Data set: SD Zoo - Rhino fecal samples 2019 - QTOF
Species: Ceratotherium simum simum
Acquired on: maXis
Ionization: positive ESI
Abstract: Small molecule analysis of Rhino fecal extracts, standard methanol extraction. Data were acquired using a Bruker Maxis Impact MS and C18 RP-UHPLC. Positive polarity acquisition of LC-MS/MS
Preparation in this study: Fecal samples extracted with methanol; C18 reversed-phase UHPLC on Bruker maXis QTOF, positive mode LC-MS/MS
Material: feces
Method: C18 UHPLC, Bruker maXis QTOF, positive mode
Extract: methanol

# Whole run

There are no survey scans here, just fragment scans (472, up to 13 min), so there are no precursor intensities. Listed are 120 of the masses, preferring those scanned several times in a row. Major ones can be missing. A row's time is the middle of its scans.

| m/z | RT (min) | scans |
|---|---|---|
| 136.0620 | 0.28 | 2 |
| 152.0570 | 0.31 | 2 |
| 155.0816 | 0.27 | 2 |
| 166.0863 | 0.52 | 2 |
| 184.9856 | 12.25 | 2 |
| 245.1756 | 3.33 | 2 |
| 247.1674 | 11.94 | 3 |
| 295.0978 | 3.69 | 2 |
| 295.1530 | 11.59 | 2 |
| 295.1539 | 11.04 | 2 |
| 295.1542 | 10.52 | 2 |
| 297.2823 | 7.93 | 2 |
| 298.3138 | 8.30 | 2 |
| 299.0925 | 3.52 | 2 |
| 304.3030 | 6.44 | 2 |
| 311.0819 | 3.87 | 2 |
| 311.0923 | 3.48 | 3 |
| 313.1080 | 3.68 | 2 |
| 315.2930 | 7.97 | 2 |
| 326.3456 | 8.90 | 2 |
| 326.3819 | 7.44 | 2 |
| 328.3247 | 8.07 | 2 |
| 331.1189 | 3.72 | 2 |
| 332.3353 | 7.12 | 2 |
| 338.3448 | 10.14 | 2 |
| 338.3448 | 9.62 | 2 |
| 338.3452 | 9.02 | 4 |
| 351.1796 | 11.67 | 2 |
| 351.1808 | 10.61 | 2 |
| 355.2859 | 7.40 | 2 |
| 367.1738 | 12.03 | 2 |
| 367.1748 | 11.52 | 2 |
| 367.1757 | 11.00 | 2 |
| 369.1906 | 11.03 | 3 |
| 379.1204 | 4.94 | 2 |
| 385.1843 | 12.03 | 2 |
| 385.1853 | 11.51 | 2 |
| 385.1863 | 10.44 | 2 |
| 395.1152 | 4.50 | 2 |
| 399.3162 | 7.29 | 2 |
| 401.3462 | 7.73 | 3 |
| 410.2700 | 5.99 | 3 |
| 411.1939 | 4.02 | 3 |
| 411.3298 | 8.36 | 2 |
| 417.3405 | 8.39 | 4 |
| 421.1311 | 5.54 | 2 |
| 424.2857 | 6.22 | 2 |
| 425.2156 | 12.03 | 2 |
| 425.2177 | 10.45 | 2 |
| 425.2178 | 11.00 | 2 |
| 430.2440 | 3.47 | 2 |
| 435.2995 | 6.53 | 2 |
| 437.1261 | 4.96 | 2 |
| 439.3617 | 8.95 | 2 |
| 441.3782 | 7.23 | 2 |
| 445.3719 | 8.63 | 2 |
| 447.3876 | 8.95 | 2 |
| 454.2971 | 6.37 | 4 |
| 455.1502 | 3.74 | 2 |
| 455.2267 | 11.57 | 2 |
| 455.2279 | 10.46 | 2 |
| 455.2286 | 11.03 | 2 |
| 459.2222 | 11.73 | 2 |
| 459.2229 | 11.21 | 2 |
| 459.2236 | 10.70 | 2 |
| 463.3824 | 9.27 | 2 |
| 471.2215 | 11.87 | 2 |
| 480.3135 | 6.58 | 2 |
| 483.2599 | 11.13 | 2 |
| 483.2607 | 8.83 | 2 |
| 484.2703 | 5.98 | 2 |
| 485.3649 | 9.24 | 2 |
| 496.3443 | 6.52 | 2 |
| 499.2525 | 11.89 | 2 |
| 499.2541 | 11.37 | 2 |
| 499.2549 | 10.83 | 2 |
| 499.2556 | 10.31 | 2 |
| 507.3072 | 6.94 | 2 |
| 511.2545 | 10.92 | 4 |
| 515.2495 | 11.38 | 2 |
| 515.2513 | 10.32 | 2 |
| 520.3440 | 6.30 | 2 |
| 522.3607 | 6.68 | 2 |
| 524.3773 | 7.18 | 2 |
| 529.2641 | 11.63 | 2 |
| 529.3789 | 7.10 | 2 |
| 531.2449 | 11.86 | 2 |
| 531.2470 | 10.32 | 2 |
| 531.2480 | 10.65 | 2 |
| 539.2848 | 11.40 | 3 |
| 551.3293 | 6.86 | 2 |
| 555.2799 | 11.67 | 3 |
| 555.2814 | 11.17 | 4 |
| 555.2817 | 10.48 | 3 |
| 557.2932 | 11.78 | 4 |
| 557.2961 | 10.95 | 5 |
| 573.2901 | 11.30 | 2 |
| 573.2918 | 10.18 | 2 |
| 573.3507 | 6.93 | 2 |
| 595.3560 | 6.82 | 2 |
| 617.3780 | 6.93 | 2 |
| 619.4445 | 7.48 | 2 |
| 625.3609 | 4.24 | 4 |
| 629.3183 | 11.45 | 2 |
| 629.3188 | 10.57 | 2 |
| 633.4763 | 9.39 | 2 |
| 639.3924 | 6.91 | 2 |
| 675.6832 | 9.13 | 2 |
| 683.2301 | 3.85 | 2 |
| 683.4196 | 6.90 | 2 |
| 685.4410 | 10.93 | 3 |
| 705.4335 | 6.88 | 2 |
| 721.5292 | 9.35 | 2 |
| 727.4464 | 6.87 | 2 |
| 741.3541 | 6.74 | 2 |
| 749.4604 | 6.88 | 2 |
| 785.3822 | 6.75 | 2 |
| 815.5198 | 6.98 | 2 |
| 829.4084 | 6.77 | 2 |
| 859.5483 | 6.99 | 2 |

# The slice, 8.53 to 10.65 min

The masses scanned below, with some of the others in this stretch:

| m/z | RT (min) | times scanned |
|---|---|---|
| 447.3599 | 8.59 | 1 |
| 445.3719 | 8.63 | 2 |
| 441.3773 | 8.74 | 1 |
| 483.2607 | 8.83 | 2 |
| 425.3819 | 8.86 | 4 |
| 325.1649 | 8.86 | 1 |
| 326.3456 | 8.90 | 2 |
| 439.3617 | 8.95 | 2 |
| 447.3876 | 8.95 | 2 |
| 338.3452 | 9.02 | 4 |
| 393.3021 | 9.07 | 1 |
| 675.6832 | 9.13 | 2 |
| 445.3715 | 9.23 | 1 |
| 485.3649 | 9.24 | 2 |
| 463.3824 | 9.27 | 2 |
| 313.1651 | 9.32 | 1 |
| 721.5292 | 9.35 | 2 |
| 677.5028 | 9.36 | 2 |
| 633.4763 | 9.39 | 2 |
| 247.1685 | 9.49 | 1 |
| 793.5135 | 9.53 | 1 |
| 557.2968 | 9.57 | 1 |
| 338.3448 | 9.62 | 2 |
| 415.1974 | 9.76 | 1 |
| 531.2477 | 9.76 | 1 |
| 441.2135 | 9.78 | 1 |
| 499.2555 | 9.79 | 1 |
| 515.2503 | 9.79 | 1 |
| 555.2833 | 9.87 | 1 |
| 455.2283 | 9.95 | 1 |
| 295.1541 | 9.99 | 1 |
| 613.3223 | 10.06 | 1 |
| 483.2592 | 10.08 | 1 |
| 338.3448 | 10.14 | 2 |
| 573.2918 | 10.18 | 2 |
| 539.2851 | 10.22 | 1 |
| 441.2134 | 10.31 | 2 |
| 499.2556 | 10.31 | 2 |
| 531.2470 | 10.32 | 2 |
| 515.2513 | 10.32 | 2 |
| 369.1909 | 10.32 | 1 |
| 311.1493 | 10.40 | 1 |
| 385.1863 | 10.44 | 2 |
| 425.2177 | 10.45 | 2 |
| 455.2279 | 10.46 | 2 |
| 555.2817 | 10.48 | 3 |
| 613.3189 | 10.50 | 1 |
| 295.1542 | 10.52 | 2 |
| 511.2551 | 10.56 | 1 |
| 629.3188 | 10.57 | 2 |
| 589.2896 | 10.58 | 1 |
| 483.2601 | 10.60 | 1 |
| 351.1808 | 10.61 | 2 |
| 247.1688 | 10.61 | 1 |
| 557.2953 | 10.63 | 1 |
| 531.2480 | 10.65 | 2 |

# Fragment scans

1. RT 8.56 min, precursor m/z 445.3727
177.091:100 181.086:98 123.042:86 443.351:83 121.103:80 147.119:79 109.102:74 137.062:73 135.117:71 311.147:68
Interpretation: Tentative composition C29H49O3+. A better scan would help confirm this.
Fragment ions:
109.102 C8H13+
121.103 C9H13+
135.117 C10H15+
147.119 C11H15+
177.091 C11H13O2+
181.086 C10H13O3+

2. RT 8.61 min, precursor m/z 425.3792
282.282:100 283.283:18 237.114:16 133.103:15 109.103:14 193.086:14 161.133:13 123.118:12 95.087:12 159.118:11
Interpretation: Tentative composition C30H49O+. Some main peaks are unassigned, so the spectrum may be mixed.

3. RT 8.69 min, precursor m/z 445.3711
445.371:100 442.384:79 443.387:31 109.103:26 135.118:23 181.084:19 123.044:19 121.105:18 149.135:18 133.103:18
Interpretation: Tentative composition C29H49O3+. A better scan would help confirm this.
Fragment ions:
109.103 C8H13+
133.103 C10H13+
135.118 C10H15+
149.135 C11H17+
445.371 C29H49O3+ precursor

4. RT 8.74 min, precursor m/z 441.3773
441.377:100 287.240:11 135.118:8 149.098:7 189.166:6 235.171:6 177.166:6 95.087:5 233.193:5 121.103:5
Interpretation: Tentative composition C30H49O2+. A better scan would help confirm this.
Structure candidates for C30H48O2 [M+H]+, most likely first:
18% 11-oxo-alpha-amyrin, CC1CCC2(C)CCC3(C)C(=CC(=O)C4C5(C)CCC(O)C(C)(C)C5CCC43C)C2C1C
3% Roburic acid, C=C(C)C1CCC2(C)C(CC=C3C4C(C)C(C)CCC4(C)CCC32C)C1(C)CCC(=O)O
79% not listed
Fragment ions:
95.087 C7H11+
121.103 C9H13+
135.118 C10H15+
149.098 C10H13O+
177.166 C13H21+
189.166 C14H21+
233.193 C16H25O+
235.171 C15H23O2+
287.240 C20H31O+
441.377 C30H49O2+ precursor

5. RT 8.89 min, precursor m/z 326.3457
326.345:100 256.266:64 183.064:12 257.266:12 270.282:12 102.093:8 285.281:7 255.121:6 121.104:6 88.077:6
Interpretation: C21H44NO+; most likely C21H43NO as [M+H]+. No structure assigned. A better scan would help confirm this.
Structure candidates for C21H43NO [M+H]+, most likely first:
7% amylamine-C16:0, CCCCCCCCCCCCCCCC(=O)NCCCCC
3% CCCCCCCCCCCCCCCC(=O)NCC(C)CC (in silico)
90% not listed
Fragment ions:
88.077 C4H10NO+
102.093 C5H12NO+
121.104 C9H13+
256.266 C16H34NO+ (loss of C5H10)
270.282 C17H36NO+ (loss of C4H8)
326.345 C21H44NO+ precursor

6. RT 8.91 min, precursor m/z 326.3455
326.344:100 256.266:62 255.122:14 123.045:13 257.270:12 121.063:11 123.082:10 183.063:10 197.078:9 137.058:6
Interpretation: C21H44NO+; most likely C21H43NO as [M+H]+. No structure assigned.

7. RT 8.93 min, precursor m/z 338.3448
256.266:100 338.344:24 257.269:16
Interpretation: Tentative composition C22H44NO+. A better scan would help confirm this.
Fragment ions:
256.266 C16H34NO+ (loss of C6H10)
338.344 C22H44NO+ precursor

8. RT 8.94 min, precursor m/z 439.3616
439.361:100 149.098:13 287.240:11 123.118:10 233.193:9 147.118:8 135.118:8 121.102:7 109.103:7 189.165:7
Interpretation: Composition C30H47O2+; not identified further. Class: Prenol lipids. A better scan would help confirm this.
Structure candidates for C30H46O2 [M+H]+, most likely first:
7% CC1CCC2(C)CCC3(C)C(=CC(=O)C4C5(C)CCC(=O)C(C)(C)C5CCC43C)C2C1C
6% CC1(CO)CCC2(C)CCC3(C)C(=CC(=O)C4C5(C)CC=CC(C)(C)C5CCC43C)C2C1
5% CC1(C)C=C2C3CC(=O)C4C5(C)CCC(=O)C(C)(C)C5CCC4(C)C3(C)CCC2(C)CC1
82% not listed
Fragment ions:
109.103 C8H13+
121.102 C9H13+
123.118 C9H15+
135.118 C10H15+
147.118 C11H15+
149.098 C10H13O+
189.165 C14H21+
233.193 C16H25O+
287.240 C20H31O+
439.361 C30H47O2+ precursor

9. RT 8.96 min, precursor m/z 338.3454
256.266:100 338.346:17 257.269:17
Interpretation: Tentative composition C22H44NO+. A better scan would help confirm this.
Structure candidates for C22H43NO [M+H]+, most likely first:
39% N-cyclohexylhexadecanamide, CCCCCCCCCCCCCCCC(=O)NC1CCCCC1
61% not listed
Fragment ions:
256.266 C16H34NO+ (loss of C6H10)
338.346 C22H44NO+ precursor

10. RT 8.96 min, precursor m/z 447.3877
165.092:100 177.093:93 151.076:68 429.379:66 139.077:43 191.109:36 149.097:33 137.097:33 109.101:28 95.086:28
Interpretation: Composition C29H51O3+; not identified further.
Structure candidates for C29H50O3 [M+H]+, most likely first:
10% CC1=C(C)C(=O)C2(CCC(C)CCCC(C)CCCC(C)CCCC(C)C)OC2(C)C1=O
6% Tocopherylquinone, CC1=C(C)C(=O)C(CCC(C)(O)CCCC(C)CCCC(C)CCCC(C)C)=C(C)C1=O
5% CC1=C(C)C2=C(CCC(C)(CCCC(C)CCCC(C)CCCC(C)C)O2)C(C)(O)C1=O
4% CC1=C(C)C(C)(O)C(=O)C2=C1OC(C)(CCCC(C)CCCC(C)CCCC(C)C)CC2
75% not listed
Fragment ions:
95.086 C7H11+
109.101 C8H13+
137.097 C9H13O+
139.077 C8H11O2+
149.097 C10H13O+
151.076 C9H11O2+
165.092 C10H13O2+
177.093 C11H13O2+
191.109 C12H15O2+
429.379 C29H49O2+ (loss of H2O)

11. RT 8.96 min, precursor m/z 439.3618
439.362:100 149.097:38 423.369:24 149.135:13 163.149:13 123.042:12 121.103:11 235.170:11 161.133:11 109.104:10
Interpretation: C30H47O2+; most likely C30H46O2 as [M+H]+. No structure assigned. A better scan would help confirm this.
Structure candidates for C30H46O2 [M+H]+, most likely first:
5% Olean-12-ene-3,11-dione, CC1(C)CCC2(C)CCC3(C)C(=CC(=O)C4C5(C)CCC(=O)C(C)(C)C5CCC43C)C2C1
5% CC1CCC2(C)CCC3(C)C(=CC(=O)C4C5(C)CCC(=O)C(C)(C)C5CCC43C)C2C1C
90% not listed
Fragment ions:
109.104 C8H13+
121.103 C9H13+
149.097 C10H13O+
149.135 C11H17+
161.133 C12H17+
163.149 C12H19+
235.170 C15H23O2+
439.362 C30H47O2+ precursor

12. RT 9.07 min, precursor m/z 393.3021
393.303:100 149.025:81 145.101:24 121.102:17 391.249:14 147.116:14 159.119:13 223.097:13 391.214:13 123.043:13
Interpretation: Tentative composition C24H41O4+. A better scan would help confirm this.
Structure candidates for C24H40O4 [M+H]+, most likely first:
8% ChenoDeoxyCholic acid, CC(CCC(=O)O)C1CCC2C3C(O)CC4CC(O)CCC4(C)C3CCC12C
5% Hyodeoxycholic acid, CC(CCC(=O)O)C1CCC2C3CC(O)C4CC(O)CCC4(C)C3CCC12C
3% COCOC1CCC2(C)C3CCC4(C)C(CCC4C(C)CO)C3=CC(O)C2C1
84% not listed
Fragment ions:
121.102 C9H13+
145.101 C11H13+
147.116 C11H15+
149.025 C8H5O3+
159.119 C12H15+
223.097 C12H15O4+
393.303 C24H41O4+ precursor

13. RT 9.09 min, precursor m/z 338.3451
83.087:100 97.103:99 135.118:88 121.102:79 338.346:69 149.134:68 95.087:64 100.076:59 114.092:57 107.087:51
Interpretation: A weak lead: FA 22:1 amide, C22H43NO, [M+H]+.
Fragment ions:
83.087 C6H11+
95.087 C7H11+
97.103 C7H13+
100.076 C5H10NO+
107.087 C8H11+
114.092 C6H12NO+
121.102 C9H13+
135.118 C10H15+
149.134 C11H17+
338.346 C22H44NO+ precursor

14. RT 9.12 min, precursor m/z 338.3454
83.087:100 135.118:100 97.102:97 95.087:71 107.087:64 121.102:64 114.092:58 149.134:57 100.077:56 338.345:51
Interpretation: C22H44NO+; most likely C22H43NO as [M+H]+. No structure assigned. Class: Fatty Acyls.
Fragment ions:
83.087 C6H11+
95.087 C7H11+
97.102 C7H13+
100.077 C5H10NO+
107.087 C8H11+
114.092 C6H12NO+
121.102 C9H13+
135.118 C10H15+
149.134 C11H17+
338.345 C22H44NO+ precursor

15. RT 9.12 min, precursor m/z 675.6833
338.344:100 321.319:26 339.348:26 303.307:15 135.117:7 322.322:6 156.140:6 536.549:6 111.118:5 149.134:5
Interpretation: Composition C44H87N2O2+; not identified further.
Fragment ions:
111.118 C8H15+
135.117 C10H15+
149.134 C11H17+
156.140 C9H18NO+
303.307 C22H39+
321.319 C22H41O+
338.344 C22H44NO+
536.549 C35H70NO2+

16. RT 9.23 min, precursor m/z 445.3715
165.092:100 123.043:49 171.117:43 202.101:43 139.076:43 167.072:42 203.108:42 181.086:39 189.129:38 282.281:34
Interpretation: Tentative composition C29H49O3+. A better scan would help confirm this.
Fragment ions:
139.076 C8H11O2+
165.092 C10H13O2+
167.072 C9H11O3+
171.117 C13H15+
181.086 C10H13O3+
189.129 C13H17O+
203.108 C13H15O2+

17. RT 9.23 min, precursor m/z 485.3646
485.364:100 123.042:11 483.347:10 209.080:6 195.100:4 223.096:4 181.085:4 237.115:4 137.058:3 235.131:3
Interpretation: Tentative composition C29H50NaO4+. This ion alone may not settle the call.
Fragment ions:
235.131 C12H20NaO3+
485.364 C29H50NaO4+ precursor

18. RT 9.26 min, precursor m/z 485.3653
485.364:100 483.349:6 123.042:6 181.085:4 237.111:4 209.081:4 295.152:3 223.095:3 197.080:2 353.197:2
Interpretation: Tentative composition C29H50NaO4+. This ion alone may not settle the call.
Fragment ions:
223.095 C10H16NaO4+
485.364 C29H50NaO4+ precursor

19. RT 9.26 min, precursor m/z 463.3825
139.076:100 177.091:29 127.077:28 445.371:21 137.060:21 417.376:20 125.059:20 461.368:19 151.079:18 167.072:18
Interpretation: Tentative composition C29H51O4+. A better scan would help confirm this.
Structure candidates for C29H50O4 [M+H]+, most likely first:
13% Alpha-Tocospiro A, CC(=O)C1(O)C(C)=C(C)C(=O)C12CCC(C)(CCCC(C)CCCC(C)CCCC(C)C)O2
4% CC(=O)C12OC(C)(CCCC(C)CCCC(C)CCCC(C)C)CCC1(O)C(=O)C(C)=C2C
3% (3beta,22R,23R,24S)-3,22,23-Trihydroxystigmastan-6-one, CCC(C(C)C)C(O)C(O)C(C)C1CCC2C3CC(=O)C4CC(O)CCC4(C)C3CCC12C
80% not listed
Fragment ions:
125.059 C7H9O2+
127.077 C7H11O2+
139.076 C8H11O2+
167.072 C9H11O3+
177.091 C11H13O2+
417.376 C28H49O2+ (loss of CH2O2)
445.371 C29H49O3+ (loss of H2O)

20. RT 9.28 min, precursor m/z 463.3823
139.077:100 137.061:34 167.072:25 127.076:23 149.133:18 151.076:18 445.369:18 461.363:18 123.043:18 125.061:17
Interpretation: Tentative composition C29H51O4+. A better scan would help confirm this.
Structure candidates for C29H50O4 [M+H]+, most likely first:
13% Alpha-Tocospiro A, CC(=O)C1(O)C(C)=C(C)C(=O)C12CCC(C)(CCCC(C)CCCC(C)CCCC(C)C)O2
3% CC(=O)C12OC(C)(CCCC(C)CCCC(C)CCCC(C)C)CCC1(O)C(=O)C(C)=C2C
84% not listed
Fragment ions:
125.061 C7H9O2+
127.076 C7H11O2+
139.077 C8H11O2+
149.133 C11H17+
151.076 C9H11O2+
167.072 C9H11O3+
445.369 C29H49O3+ (loss of H2O)

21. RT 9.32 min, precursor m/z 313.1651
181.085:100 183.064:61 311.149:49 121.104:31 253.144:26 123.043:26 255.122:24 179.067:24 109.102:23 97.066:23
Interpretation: Tentative composition C14H26NaO6+. A better scan would help confirm this.
Fragment ions:
97.066 C6H9O+
109.102 C8H13+
121.104 C9H13+
181.085 C8H14NaO3+
183.064 C7H12NaO4+

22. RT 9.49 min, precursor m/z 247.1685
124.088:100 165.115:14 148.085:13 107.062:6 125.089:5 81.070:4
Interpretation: Tentative composition C12H19N6+.
Fragment ions:
81.070 C6H9+
107.062 C6H7N2+
124.088 C6H10N3+
165.115 C8H13N4+ (loss of C4H6N2)

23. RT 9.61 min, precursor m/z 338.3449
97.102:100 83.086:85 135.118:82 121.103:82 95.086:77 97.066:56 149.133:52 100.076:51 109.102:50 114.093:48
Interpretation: A weak lead: FA 22:1 amide, C22H43NO, [M+H]+.
Fragment ions:
83.086 C6H11+
95.086 C7H11+
97.066 C6H9O+
97.102 C7H13+
100.076 C5H10NO+
109.102 C8H13+
114.093 C6H12NO+
121.103 C9H13+
135.118 C10H15+
149.133 C11H17+

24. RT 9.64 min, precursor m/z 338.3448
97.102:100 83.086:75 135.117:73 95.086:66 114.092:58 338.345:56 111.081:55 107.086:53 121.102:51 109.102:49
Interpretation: C22H44NO+; most likely C22H43NO as [M+H]+. No structure assigned. Class: Fatty Acyls.
Fragment ions:
83.086 C6H11+
95.086 C7H11+
97.102 C7H13+
107.086 C8H11+
109.102 C8H13+
111.081 C7H11O+
114.092 C6H12NO+
121.102 C9H13+
135.117 C10H15+
338.345 C22H44NO+ precursor

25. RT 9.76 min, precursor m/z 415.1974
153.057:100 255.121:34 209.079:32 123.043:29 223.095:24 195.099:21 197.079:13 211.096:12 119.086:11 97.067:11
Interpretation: C20H31O9+; most likely C20H30O9 as [M+H]+. No structure assigned.
Structure candidates for C20H30O9 [M+H]+, most likely first:
40% CC1CCC2C(C)C(OCOC(=O)CCC(=O)O)OC3OC4(C)CCC1C32OO4
22% COC1OC2OC3(C)CCC4C(C)C(OC(=O)CCC(=O)O)CC(C1C)C24OO3
38% not listed
Fragment ions:
97.067 C6H9O+
119.086 C9H11+
153.057 C8H9O3+
211.096 C11H15O4+

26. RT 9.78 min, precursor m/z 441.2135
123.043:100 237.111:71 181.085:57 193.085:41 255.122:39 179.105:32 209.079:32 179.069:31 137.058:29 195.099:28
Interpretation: C20H34NaO9+; most likely C20H34O9 as [M+Na]+. No structure assigned. A better scan would help confirm this.
Fragment ions:
179.105 C9H16NaO2+
193.085 C9H14NaO3+

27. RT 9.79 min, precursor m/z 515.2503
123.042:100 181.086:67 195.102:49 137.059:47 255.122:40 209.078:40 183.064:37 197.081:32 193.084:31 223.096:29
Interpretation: Tentative composition C23H40NaO11+. A better scan would help confirm this.
Fragment ions:
183.064 C7H12NaO4+
193.084 C9H14NaO3+

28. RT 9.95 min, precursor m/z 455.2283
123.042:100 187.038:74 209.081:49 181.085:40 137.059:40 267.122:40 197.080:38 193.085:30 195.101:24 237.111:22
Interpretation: C21H36NaO9+; most likely C21H36O9 as [M+Na]+. No structure assigned. A better scan would help confirm this.

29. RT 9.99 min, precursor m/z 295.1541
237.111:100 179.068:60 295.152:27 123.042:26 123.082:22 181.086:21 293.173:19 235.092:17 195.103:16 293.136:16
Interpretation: Tentative composition C14H24NaO5+. A better scan would help confirm this.
Structure candidates for C14H24O5 [M+Na]+, most likely first:
10% 1,2-bis[(4S)-2,2-dimethyl-1,3-dioxolan-4-yl]but-3-en-2-ol, C=CC(O)(CC1COC(C)(C)O1)C1COC(C)(C)O1
90% not listed
Fragment ions:
123.082 C8H11O+
295.152 C14H24NaO5+ precursor

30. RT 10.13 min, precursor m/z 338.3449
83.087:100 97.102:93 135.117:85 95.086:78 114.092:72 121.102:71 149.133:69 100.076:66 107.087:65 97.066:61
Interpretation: C22H44NO+; most likely C22H43NO as [M+H]+. No structure assigned. Class: Fatty Acyls.
Fragment ions:
83.087 C6H11+
95.086 C7H11+
97.066 C6H9O+
97.102 C7H13+
100.076 C5H10NO+
107.087 C8H11+
114.092 C6H12NO+
121.102 C9H13+
135.117 C10H15+
149.133 C11H17+

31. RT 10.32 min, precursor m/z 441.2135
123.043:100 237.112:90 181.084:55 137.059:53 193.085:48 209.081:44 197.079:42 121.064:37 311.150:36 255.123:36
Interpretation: C20H34NaO9+; most likely C20H34O9 as [M+Na]+. No structure assigned. A better scan would help confirm this.
Fragment ions:
181.084 C8H14NaO3+
193.085 C9H14NaO3+

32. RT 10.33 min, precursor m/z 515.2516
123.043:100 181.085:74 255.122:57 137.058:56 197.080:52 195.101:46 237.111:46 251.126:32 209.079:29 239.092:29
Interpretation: Tentative composition C23H40NaO11+. A better scan would help confirm this.
Fragment ions:
251.126 C12H20NaO4+

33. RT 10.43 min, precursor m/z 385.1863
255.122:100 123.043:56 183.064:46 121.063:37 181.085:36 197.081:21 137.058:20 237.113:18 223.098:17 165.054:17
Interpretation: Tentative composition C17H30NaO8+.
Fragment ions:
121.063 C6H10NaO+
181.085 C8H14NaO3+
183.064 C7H12NaO4+
223.098 C10H16NaO4+

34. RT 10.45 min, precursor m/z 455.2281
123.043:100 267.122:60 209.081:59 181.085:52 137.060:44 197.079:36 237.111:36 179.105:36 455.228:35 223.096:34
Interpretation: Tentative composition C21H36NaO9+. A better scan would help confirm this.
Fragment ions:
179.105 C9H16NaO2+
455.228 C21H36NaO9+ precursor

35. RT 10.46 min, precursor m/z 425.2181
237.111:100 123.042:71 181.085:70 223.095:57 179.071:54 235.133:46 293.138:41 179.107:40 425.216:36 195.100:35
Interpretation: C20H34NaO8+; most likely C20H34O8 as [M+Na]+. No structure assigned. A better scan would help confirm this.
Fragment ions:
181.085 C8H14NaO3+
223.095 C10H16NaO4+
293.138 C14H22NaO5+
425.216 C20H34NaO8+ precursor

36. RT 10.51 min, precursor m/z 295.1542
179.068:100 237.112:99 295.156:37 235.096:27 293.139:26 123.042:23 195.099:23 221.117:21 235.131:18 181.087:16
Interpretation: Tentative composition C14H24NaO5+.
Structure candidates for C14H24O5 [M+Na]+, most likely first:
16% 1,2-bis[(4S)-2,2-dimethyl-1,3-dioxolan-4-yl]but-3-en-2-ol, C=CC(O)(CC1COC(C)(C)O1)C1COC(C)(C)O1
84% not listed
Fragment ions:
235.096 C11H16NaO4+ (loss of C3H8O)
235.131 C12H20NaO3+ (loss of C2H4O2)
295.156 C14H24NaO5+ precursor

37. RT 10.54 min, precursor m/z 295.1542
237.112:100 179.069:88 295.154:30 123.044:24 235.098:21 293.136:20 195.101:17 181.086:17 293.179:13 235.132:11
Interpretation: Tentative composition C14H24NaO5+.
Structure candidates for C14H24O5 [M+Na]+, most likely first:
16% 1,2-bis[(4S)-2,2-dimethyl-1,3-dioxolan-4-yl]but-3-en-2-ol, C=CC(O)(CC1COC(C)(C)O1)C1COC(C)(C)O1
84% not listed
Fragment ions:
235.098 C11H16NaO4+ (loss of C3H8O)
235.132 C12H20NaO3+ (loss of C2H4O2)
295.154 C14H24NaO5+ precursor

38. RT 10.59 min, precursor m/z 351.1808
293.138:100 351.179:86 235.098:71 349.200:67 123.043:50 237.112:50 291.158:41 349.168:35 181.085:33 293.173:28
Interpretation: C17H28NaO6+; most likely C17H28O6 as [M+Na]+. No structure assigned.
Fragment ions:
181.085 C8H14NaO3+
235.098 C11H16NaO4+
291.158 C15H24NaO4+ (loss of C2H4O2)
293.173 C15H26NaO4+ (loss of C2H2O2)
351.179 C17H28NaO6+ precursor

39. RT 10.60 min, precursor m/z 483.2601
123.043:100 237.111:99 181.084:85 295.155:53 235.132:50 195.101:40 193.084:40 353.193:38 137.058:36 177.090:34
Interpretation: Tentative composition C23H40NaO9+. A better scan would help confirm this.
Fragment ions:
181.084 C8H14NaO3+
193.084 C9H14NaO3+
235.132 C12H20NaO3+
353.193 C17H30NaO6+

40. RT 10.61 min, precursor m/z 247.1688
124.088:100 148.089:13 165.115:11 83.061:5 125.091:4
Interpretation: Tentative composition C12H19N6+.
Fragment ions:
83.061 C4H7N2+
124.088 C6H10N3+
148.089 C8H10N3+ (loss of C4H9N3)
165.115 C8H13N4+ (loss of C4H6N2)

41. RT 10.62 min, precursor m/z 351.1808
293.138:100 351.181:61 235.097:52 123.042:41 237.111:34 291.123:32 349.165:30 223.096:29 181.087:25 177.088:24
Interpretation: C17H28NaO6+; most likely C17H28O6 as [M+Na]+. No structure assigned.
Fragment ions:
235.097 C11H16NaO4+
291.123 C14H20NaO5+ (loss of C3H8O)
351.181 C17H28NaO6+ precursor

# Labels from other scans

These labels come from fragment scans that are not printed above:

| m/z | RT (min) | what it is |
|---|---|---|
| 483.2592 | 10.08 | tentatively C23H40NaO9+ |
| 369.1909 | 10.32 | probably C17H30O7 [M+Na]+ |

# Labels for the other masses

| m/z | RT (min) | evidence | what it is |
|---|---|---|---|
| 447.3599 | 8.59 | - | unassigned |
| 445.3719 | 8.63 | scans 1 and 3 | tentatively C29H49O3+ |
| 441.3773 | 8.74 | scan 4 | tentatively C30H49O2+ |
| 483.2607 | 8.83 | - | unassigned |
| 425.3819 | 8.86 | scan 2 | tentatively C30H49O+ (the spectrum may be mixed) |
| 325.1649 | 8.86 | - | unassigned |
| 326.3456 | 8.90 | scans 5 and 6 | probably C21H43NO [M+H]+ |
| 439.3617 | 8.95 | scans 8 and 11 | probably C30H46O2 [M+H]+ |
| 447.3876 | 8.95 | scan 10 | C29H51O3+ |
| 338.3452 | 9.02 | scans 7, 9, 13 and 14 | tentatively FA 22:1 amide, C22H43NO [M+H]+, usually a lab contaminant |
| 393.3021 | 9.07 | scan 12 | tentatively C24H41O4+ |
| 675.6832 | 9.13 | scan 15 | C44H87N2O2+ |
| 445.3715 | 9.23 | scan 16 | tentatively C29H49O3+ |
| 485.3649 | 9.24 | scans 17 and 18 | tentatively C29H50NaO4+ |
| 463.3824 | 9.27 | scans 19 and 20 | tentatively C29H51O4+ |
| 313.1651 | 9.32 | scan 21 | tentatively C14H26NaO6+ |
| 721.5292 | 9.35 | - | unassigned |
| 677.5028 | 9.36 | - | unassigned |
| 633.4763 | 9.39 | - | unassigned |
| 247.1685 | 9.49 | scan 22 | tentatively C12H19N6+ |
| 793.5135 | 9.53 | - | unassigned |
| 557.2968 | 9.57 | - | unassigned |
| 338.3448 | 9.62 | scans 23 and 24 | tentatively FA 22:1 amide, C22H43NO [M+H]+, usually a lab contaminant |
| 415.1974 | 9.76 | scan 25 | probably C20H30O9 [M+H]+ |
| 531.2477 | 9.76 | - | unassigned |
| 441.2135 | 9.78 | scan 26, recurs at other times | probably C20H34O9 [M+Na]+ (perhaps background, or a peak's tail) |
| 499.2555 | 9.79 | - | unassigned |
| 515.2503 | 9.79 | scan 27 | tentatively C23H40NaO11+ |
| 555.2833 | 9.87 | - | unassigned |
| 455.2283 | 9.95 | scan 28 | probably C21H36O9 [M+Na]+ |
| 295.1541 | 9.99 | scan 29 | tentatively C14H24NaO5+ |
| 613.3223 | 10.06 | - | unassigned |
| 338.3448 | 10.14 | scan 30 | probably C22H43NO [M+H]+ |
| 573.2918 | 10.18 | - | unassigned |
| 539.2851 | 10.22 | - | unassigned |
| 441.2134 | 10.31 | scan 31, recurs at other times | probably C20H34O9 [M+Na]+ (perhaps background, or a peak's tail) |
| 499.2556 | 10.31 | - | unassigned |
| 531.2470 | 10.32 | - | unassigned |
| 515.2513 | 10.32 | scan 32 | tentatively C23H40NaO11+ |
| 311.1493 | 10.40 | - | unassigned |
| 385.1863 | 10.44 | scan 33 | tentatively C17H30NaO8+ |
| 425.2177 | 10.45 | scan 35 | probably C20H34O8 [M+Na]+ |
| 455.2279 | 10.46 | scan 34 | tentatively C21H36NaO9+ |
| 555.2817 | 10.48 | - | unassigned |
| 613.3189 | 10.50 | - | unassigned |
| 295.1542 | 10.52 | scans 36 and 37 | tentatively C14H24NaO5+ |
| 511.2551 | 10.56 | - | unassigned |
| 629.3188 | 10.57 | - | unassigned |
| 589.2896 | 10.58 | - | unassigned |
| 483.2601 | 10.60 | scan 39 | tentatively C23H40NaO9+ |
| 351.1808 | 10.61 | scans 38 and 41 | probably C17H28O6 [M+Na]+ |
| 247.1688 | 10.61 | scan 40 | tentatively C12H19N6+ |
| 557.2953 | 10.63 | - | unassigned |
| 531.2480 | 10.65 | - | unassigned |